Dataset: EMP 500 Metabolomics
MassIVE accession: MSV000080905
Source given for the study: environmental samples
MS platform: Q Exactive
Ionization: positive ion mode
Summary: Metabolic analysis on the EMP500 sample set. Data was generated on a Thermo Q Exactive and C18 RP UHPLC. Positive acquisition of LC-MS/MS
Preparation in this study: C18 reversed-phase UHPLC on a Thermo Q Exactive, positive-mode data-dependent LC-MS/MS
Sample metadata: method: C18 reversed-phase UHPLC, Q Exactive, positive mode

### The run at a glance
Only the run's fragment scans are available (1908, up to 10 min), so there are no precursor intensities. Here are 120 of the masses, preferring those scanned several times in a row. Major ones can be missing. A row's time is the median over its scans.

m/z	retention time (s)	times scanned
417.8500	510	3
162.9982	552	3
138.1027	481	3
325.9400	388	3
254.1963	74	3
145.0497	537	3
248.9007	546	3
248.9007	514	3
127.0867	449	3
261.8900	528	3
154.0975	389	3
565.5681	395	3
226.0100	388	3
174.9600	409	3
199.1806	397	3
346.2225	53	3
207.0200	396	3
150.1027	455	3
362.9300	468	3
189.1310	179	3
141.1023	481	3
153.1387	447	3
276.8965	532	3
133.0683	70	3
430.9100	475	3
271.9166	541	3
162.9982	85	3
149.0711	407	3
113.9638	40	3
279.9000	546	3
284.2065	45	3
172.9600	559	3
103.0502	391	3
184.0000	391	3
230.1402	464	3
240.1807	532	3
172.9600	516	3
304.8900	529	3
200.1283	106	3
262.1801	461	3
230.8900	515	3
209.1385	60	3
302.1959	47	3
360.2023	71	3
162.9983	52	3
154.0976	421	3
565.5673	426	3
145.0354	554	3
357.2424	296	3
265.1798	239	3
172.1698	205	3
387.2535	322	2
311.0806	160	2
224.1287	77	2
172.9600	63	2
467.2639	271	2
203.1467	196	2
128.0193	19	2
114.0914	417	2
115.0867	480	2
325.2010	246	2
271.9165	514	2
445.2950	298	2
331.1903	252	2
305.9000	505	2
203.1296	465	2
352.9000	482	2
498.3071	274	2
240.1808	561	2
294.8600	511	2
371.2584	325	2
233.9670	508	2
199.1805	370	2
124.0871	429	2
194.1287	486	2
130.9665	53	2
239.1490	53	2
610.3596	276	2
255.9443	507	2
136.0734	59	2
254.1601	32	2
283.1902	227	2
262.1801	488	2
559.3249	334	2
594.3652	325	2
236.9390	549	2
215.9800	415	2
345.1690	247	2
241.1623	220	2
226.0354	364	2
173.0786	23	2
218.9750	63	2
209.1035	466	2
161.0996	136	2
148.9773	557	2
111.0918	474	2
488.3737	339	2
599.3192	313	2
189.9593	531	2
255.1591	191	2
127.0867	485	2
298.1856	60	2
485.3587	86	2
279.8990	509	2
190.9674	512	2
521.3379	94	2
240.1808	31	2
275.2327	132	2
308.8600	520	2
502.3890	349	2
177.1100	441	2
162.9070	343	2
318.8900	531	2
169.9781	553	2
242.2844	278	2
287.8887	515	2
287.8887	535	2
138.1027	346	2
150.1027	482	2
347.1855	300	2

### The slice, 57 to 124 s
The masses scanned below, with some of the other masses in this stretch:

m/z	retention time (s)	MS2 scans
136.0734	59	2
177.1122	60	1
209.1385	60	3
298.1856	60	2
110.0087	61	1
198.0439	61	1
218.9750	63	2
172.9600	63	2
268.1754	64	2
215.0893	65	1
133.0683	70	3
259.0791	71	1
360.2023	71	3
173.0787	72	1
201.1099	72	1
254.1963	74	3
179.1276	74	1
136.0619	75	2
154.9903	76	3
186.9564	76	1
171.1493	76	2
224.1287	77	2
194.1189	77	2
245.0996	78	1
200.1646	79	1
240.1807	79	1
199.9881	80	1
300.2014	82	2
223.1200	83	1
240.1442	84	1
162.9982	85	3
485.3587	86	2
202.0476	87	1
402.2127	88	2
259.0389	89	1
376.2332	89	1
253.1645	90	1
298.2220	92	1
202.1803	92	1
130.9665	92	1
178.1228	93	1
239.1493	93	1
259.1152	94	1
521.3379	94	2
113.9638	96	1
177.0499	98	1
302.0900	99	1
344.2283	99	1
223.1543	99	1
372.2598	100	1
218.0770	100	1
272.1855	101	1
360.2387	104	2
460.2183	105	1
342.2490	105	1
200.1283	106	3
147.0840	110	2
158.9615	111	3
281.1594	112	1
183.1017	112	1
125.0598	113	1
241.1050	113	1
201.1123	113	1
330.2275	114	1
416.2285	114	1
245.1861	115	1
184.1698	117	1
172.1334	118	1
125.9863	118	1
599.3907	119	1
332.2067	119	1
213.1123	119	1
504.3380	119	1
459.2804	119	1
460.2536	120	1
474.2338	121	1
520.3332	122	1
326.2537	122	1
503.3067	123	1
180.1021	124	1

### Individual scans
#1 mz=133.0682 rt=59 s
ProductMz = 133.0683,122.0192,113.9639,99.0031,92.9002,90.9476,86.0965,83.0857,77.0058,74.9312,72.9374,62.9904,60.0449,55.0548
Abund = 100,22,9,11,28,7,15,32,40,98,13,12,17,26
Neutral losses: C4H8 to 77.0058. By mass alone: 83.0857 C6H11+, 55.0548 C4H7+.

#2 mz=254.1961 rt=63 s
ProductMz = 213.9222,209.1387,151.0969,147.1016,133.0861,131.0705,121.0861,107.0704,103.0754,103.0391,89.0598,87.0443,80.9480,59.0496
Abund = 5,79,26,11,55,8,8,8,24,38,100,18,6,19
C11H28NO5+; most likely C11H24O5 as [M+NH4]+. No structure assigned. Class: Organooxygen compounds.
Candidates for C11H24O5 [M+NH4]+, with the chance of each: 15% 2-[2-[2-(1-ethoxypropan-2-yloxy)ethoxy]ethoxy]ethanol, CCOCC(C)OCCOCCOCCO; 7% CCOC(C)COCCOCCOCCO (in silico); 78% something else
Peaks: 59.0496 = C3H7O+; 87.0443 = C4H7O2+; 89.0598 = C4H9O2+; 103.0391 = C4H7O3+; 103.0754 = C5H11O2+; 107.0704 = C4H11O3+; 121.0861 = C5H13O3+; 131.0705 = C6H11O3+; 133.0861 = C6H13O3+; 151.0969 = C6H15O4+; 209.1387 = C9H21O5+ (loss of C2H7N)

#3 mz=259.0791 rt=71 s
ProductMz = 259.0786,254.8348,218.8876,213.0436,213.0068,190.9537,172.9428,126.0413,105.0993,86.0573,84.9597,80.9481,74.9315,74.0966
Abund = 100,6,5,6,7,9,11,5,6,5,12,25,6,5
Tentative composition C9H16NaO7+. This ion alone may not settle the call.

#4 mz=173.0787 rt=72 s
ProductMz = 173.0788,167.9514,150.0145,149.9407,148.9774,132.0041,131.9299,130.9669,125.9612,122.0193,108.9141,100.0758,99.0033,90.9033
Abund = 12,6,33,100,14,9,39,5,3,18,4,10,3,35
Tentative composition C6H14NaO4+. This scan alone may not settle the call. Much of the strong signal is not assigned to this ion.

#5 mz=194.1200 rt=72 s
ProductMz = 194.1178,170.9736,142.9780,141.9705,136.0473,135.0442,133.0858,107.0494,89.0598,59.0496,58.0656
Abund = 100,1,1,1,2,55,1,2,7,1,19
C11H16NO2+; most likely C11H15NO2 as [M+H]+. No structure assigned.
Candidates for C11H15NO2 [M+H]+, with the chance of each: 20% Butyl 4-aminobenzoate, CCCCOC(=O)c1ccc(N)cc1; 4% pentyl pyridine-4-carboxylate, CCCCCOC(=O)c1ccncc1; 76% something else
Peaks: 58.0656 = C3H8N+; 107.0494 = C7H7O+ (loss of C4H9NO); 135.0442 = C8H7O2+ (loss of C3H9N); 194.1178 = C11H16NO2+ precursor

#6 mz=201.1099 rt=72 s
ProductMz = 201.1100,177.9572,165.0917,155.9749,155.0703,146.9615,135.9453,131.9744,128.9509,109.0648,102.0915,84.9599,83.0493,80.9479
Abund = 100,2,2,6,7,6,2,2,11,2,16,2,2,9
Tentative composition C6H13N6O2+. This ion alone may not settle the call.

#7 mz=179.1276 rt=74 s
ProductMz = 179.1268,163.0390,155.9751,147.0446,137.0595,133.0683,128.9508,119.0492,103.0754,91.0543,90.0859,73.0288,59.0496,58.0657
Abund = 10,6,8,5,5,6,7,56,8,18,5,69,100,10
C8H19O4+; most likely C8H18O4 as [M+H]+. No structure assigned. This scan alone may not settle the call.
Candidates for C8H18O4 [M+H]+, with the chance of each: 6% 2-[2-(2-hydroxyethoxy)ethoxy]butan-1-ol, CCC(CO)OCCOCCO; 5% 1-[2-(2-hydroxyethoxy)ethoxy]butan-1-ol, CCCC(O)OCCOCCO; 3% 4-[2-(2-hydroxyethoxy)ethoxy]butan-2-ol, CC(O)CCOCCOCCO; 86% something else
Peaks: 59.0496 = C3H7O+; 73.0288 = C3H5O2+; 91.0543 = C7H7+; 103.0754 = C5H11O2+ (loss of C3H8O2); 179.1268 = C8H19O4+ precursor

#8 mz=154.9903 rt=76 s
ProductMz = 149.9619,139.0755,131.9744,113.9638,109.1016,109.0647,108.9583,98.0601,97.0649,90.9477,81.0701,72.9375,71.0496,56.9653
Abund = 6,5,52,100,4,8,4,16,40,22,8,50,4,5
Likely iron adduct ion: FeC4H7N2O+.

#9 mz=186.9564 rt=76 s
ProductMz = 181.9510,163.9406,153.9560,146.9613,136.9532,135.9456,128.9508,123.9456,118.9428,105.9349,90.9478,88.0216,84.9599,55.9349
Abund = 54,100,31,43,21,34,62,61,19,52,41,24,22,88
Likely inorganic or metal-containing ion.

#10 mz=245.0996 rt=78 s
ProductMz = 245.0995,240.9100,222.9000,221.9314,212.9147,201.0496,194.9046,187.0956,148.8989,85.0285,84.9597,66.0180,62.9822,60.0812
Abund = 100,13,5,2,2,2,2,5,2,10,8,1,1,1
Likely inorganic or metal-containing ion. This scan alone may not settle the call.

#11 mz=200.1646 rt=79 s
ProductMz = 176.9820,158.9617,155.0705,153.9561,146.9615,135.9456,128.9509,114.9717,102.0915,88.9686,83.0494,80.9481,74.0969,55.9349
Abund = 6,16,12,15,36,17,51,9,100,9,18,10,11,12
Ion formula C11H22NO2+; adduct and structure open. Much of the strong signal is not assigned to this ion.

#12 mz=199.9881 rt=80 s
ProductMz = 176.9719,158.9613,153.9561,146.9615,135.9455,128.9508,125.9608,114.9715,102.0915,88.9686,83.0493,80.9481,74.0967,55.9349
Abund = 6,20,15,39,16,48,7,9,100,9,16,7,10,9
Likely inorganic or metal-containing ion.

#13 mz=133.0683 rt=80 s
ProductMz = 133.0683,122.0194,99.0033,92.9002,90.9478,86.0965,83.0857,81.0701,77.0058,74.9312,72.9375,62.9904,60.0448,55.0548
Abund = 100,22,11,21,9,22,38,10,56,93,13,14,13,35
Neutral losses: C4H8 to 77.0058. By mass alone: 83.0857 C6H11+, 55.0548 C4H7+.

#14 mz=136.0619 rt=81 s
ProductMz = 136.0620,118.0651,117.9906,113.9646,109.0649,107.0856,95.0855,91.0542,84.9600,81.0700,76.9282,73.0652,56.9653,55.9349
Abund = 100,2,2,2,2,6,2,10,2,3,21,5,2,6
Tentative composition C5H6N5+. This scan alone may not settle the call.

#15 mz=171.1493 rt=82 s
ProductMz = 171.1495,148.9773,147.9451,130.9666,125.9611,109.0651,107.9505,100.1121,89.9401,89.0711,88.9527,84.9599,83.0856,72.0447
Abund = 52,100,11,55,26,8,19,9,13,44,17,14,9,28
Tentative composition C9H19N2O+. Much of the strong signal is not assigned to this ion.

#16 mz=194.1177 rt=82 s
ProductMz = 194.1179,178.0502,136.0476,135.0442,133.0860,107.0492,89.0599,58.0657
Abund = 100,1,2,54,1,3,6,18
C11H16NO2+; most likely C11H16NO2 as [M]+. No structure assigned.
Candidates for C11H16NO2 [M]+, with the chance of each: 57% (4-carboxyphenyl)methyl-trimethylazanium, C[N+](C)(C)Cc1ccc(C(=O)O)cc1; 6% (3-carboxyphenyl)methyl-trimethylazanium, C[N+](C)(C)Cc1cccc(C(=O)O)c1; 37% something else
Peaks: 58.0657 = C3H8N+; 107.0492 = C7H7O+ (loss of C4H9NO); 135.0442 = C8H7O2+ (loss of C3H9N); 194.1179 = C11H16NO2+ precursor

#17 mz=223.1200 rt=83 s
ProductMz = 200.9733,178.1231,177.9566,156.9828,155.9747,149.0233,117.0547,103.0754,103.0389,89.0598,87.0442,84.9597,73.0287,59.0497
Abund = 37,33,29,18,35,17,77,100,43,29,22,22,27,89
By mass alone: 89.0598 C4H9O2+, 87.0442 C4H7O2+, 73.0287 C3H5O2+, 59.0497 C3H7O+. Possible markers: 89.0598 (polyethylene glycol unit).

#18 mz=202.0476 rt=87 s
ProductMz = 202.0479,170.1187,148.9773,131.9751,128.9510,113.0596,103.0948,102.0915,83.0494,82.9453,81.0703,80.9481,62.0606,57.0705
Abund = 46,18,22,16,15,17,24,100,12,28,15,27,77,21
Tentative composition C9H9NNaO3+. This ion alone may not settle the call.

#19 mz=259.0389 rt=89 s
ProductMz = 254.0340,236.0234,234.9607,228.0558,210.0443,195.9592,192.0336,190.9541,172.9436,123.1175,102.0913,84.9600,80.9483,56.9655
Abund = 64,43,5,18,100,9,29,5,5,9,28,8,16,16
Likely metal adduct ion.

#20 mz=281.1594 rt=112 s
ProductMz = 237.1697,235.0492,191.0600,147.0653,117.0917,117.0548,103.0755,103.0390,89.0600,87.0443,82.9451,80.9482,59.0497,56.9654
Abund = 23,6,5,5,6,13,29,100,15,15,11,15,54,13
C12H25O7+; most likely C12H24O7 as [M+H]+. No structure assigned. Class: Carboxylic acids and derivatives.
Candidates for C12H24O7 [M+H]+, with the chance of each: 21% COCCOCCOCCOCCOCC(=O)OC; 6% COCCOCCOCCOCC(=O)OCCOC (in silico); 73% something else
Peaks: 59.0497 = C3H7O+; 87.0443 = C4H7O2+; 89.0600 = C4H9O2+; 103.0390 = C4H7O3+; 103.0755 = C5H11O2+; 117.0548 = C5H9O3+; 117.0917 = C6H13O2+; 147.0653 = C6H11O4+; 237.1697 = C11H25O5+ (loss of CO2)

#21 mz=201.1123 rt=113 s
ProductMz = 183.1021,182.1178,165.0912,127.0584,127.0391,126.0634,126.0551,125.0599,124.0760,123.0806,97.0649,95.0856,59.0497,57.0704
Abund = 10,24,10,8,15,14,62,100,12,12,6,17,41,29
C10H17O4+; most likely C10H16O4 as [M+H]+. No structure assigned.
Peaks: 57.0704 = C4H9+; 59.0497 = C3H7O+; 95.0856 = C7H11+; 97.0649 = C6H9O+; 123.0806 = C8H11O+ (loss of C2H6O3); 125.0599 = C7H9O2+ (loss of C3H8O2); 127.0391 = C6H7O3+ (loss of C4H10O); 165.0912 = C10H13O2+ (loss of 2 H2O); 183.1021 = C10H15O3+ (loss of H2O)

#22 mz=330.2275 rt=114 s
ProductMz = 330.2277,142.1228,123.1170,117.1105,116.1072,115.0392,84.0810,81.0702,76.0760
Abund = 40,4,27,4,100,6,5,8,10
C17H32NO5+; most likely C17H31NO5 as [M+H]+. No structure assigned. Class: Fatty Acyls.
Candidates for C17H31NO5 [M+H]+, with the chance of each: 9% COCCN1C(C)(C)CC(OC(=O)CCCC(=O)O)CC1(C)C (in silico); 6% COCCN1C(C)(C)CC(OC(=O)CCC(=O)OC)CC1(C)C (in silico); 85% something else
Peaks: 76.0760 = C3H10NO+; 81.0702 = C6H9+; 84.0810 = C5H10N+; 115.0392 = C5H7O3+; 116.1072 = C6H14NO+; 123.1170 = C9H15+; 330.2277 = C17H32NO5+ precursor

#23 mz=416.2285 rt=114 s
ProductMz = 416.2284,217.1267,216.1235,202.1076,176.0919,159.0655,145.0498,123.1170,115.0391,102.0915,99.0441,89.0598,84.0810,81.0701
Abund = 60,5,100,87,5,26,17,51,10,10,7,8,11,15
C20H34NO8+; most likely C20H33NO8 as [M+H]+. No structure assigned.
Peaks: 81.0701 = C6H9+; 84.0810 = C5H10N+; 89.0598 = C4H9O2+; 99.0441 = C5H7O2+; 102.0915 = C5H12NO+; 115.0391 = C5H7O3+; 123.1170 = C9H15+; 145.0498 = C6H9O4+; 159.0655 = C7H11O4+; 176.0919 = C7H14NO4+; 202.1076 = C9H16NO4+; 216.1235 = C10H18NO4+; 416.2284 = C20H34NO8+ precursor

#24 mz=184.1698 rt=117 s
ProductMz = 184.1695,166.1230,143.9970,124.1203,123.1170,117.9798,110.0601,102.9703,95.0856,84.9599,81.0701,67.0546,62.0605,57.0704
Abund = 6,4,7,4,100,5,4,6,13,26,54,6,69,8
Ion formula C11H22NO+; adduct and structure open.
Peaks: 57.0704 = C4H9+; 62.0605 = C2H8NO+; 67.0546 = C5H7+; 81.0701 = C6H9+; 95.0856 = C7H11+ (loss of C4H11NO); 123.1170 = C9H15+ (loss of C2H7NO); 184.1695 = C11H22NO+ precursor

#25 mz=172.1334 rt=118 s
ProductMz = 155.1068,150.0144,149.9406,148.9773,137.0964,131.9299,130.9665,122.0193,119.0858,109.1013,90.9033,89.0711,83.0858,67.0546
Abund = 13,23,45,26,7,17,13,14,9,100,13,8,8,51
C9H18NO2+; most likely C9H14O2 as [M+NH4]+. No structure assigned.
Peaks: 67.0546 = C5H7+; 83.0858 = C6H11+ (loss of C3H7NO2); 109.1013 = C8H13+ (loss of CH5NO2); 119.0858 = C9H11+ (loss of 2 H2O + NH3); 137.0964 = C9H13O+ (loss of H2O + NH3); 155.1068 = C9H15O2+ (loss of NH3)

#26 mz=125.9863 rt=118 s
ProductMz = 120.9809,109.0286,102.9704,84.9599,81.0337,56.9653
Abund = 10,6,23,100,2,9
Likely calcium adduct ion: CaC3H4NO2+.

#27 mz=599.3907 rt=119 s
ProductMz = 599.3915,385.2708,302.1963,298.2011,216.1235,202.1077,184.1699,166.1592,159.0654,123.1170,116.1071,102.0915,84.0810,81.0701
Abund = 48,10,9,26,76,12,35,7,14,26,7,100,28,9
Ranked ion formulas (unconfirmed): C31H55N2O9+, score 0.32. By mass alone: 166.1592 C11H20N+, 123.1170 C9H15+, 84.0810 C5H10N+, 81.0701 C6H9+. Possible markers: 84.0810 (lysine or pipecolate immonium).

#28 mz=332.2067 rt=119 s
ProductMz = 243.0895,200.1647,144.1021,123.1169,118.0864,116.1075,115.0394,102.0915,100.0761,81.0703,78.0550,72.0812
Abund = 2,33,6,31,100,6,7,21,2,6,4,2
Tentative composition C16H30NO6+.
Peaks: 81.0703 = C6H9+; 102.0915 = C5H12NO+; 115.0394 = C5H7O3+; 116.1075 = C6H14NO+; 118.0864 = C5H12NO2+; 123.1169 = C9H15+; 144.1021 = C7H14NO2+; 200.1647 = C11H22NO2+

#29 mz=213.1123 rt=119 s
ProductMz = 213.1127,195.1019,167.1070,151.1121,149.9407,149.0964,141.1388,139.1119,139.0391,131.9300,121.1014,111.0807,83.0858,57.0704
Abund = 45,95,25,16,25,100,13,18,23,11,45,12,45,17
Ion formula C11H17O4+; adduct and structure open.
Peaks: 57.0704 = C4H9+; 83.0858 = C6H11+; 111.0807 = C7H11O+; 121.1014 = C9H13+ (loss of C2H4O4); 139.0391 = C7H7O3+ (loss of C4H10O); 139.1119 = C9H15O+ (loss of C2H2O3); 149.0964 = C10H13O+ (loss of CH2O2 + H2O); 151.1121 = C10H15O+ (loss of CH2O3); 167.1070 = C10H15O2+ (loss of CH2O2); 195.1019 = C11H15O3+ (loss of H2O); 213.1127 = C11H17O4+ precursor

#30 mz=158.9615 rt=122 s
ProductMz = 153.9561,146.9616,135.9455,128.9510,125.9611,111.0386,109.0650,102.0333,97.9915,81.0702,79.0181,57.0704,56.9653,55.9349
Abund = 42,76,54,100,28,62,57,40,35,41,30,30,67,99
Neutral losses: CH2O to 128.9510.

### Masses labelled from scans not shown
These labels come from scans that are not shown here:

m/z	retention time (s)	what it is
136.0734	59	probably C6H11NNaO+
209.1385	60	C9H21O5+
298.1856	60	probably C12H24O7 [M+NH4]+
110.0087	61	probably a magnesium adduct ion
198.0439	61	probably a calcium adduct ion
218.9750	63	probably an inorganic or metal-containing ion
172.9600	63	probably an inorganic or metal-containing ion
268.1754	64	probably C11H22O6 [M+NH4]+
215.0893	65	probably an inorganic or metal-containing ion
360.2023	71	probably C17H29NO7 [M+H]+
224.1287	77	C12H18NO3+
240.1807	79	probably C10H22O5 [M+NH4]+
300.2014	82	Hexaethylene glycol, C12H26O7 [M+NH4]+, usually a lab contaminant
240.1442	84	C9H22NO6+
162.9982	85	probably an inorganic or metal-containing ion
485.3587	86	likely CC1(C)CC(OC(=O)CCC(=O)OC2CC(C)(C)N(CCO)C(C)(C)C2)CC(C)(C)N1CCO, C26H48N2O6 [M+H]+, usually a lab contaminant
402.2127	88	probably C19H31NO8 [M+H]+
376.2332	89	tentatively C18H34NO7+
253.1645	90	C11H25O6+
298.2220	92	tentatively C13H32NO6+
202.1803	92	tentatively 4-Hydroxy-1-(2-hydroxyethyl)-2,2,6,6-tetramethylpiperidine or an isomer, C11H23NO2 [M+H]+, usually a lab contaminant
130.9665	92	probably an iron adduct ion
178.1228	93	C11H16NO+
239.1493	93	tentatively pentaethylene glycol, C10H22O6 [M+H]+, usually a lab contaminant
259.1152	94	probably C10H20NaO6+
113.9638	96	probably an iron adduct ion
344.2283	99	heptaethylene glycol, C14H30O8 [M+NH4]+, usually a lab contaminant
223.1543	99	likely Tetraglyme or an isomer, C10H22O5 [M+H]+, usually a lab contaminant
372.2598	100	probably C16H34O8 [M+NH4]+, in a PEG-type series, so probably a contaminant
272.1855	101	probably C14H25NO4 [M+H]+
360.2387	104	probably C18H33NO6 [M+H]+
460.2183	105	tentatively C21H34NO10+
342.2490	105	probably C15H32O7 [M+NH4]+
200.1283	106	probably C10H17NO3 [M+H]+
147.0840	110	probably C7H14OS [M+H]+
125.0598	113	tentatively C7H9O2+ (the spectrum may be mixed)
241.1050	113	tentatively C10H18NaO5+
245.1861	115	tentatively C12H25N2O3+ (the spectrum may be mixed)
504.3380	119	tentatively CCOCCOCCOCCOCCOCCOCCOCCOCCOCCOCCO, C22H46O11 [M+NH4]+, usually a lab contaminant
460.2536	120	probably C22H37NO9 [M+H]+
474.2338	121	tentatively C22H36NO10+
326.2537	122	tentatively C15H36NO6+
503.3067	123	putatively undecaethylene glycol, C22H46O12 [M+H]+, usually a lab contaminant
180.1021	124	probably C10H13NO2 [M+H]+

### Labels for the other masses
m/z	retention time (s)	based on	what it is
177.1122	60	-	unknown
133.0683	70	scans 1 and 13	unknown
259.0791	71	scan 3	tentatively C9H16NaO7+
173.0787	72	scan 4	tentatively C6H14NaO4+ (the spectrum may be mixed)
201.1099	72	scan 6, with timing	tentatively C6H13N6O2+, though it may just be [M+Na]+ of the molecule that gives 179.1276 (C8H18O4)
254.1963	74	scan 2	probably C11H24O5 [M+NH4]+
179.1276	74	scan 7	probably C8H18O4 [M+H]+
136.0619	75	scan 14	tentatively C5H6N5+
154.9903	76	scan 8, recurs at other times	probably an iron adduct ion (perhaps background, or a peak's tail)
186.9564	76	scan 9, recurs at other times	probably an inorganic or metal-containing ion (perhaps background, or a peak's tail)
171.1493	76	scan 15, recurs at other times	tentatively C9H19N2O+ (the spectrum may be mixed) (perhaps background, or a peak's tail)
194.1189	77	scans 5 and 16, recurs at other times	probably C11H15NO2 [M+H]+ (perhaps background, or a peak's tail)
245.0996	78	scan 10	probably an inorganic or metal-containing ion
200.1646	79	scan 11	probably C11H22NO2+ (the spectrum may be mixed)
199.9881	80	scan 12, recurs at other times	probably an inorganic or metal-containing ion (perhaps background, or a peak's tail)
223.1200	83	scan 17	unknown
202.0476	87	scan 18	tentatively C9H9NNaO3+
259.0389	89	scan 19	probably a metal adduct ion
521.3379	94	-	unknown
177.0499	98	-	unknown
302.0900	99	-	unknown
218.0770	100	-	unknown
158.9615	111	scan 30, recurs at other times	unknown (perhaps background, or a peak's tail)
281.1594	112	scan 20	probably C12H24O7 [M+H]+
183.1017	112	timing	probably [M+H-H2O]+ of the molecule that gives 201.1123 (C10H16O4)
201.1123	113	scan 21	probably C10H16O4 [M+H]+
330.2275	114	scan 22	probably C17H31NO5 [M+H]+
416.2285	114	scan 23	probably C20H33NO8 [M+H]+
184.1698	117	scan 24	C11H22NO+
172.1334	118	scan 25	probably C9H14O2 [M+NH4]+
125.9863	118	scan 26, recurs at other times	probably a calcium adduct ion (perhaps background, or a peak's tail)
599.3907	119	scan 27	unknown
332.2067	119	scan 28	tentatively C16H30NO6+
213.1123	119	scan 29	C11H17O4+
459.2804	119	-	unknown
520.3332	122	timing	probably [M+NH4]+ of the molecule that gives 503.3067 (putatively undecaethylene glycol), usually a lab contaminant

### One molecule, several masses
- At 113 s, 2 masses probably come from one molecule, C10H16O4: 201.1123 [M+H]+ and 183.1017 [M+H-H2O]+.
- At 123 s, 2 masses probably come from one molecule, putatively undecaethylene glycol (C22H46O12), usually a lab contaminant: 503.3067 [M+H]+ and 520.3332 [M+NH4]+.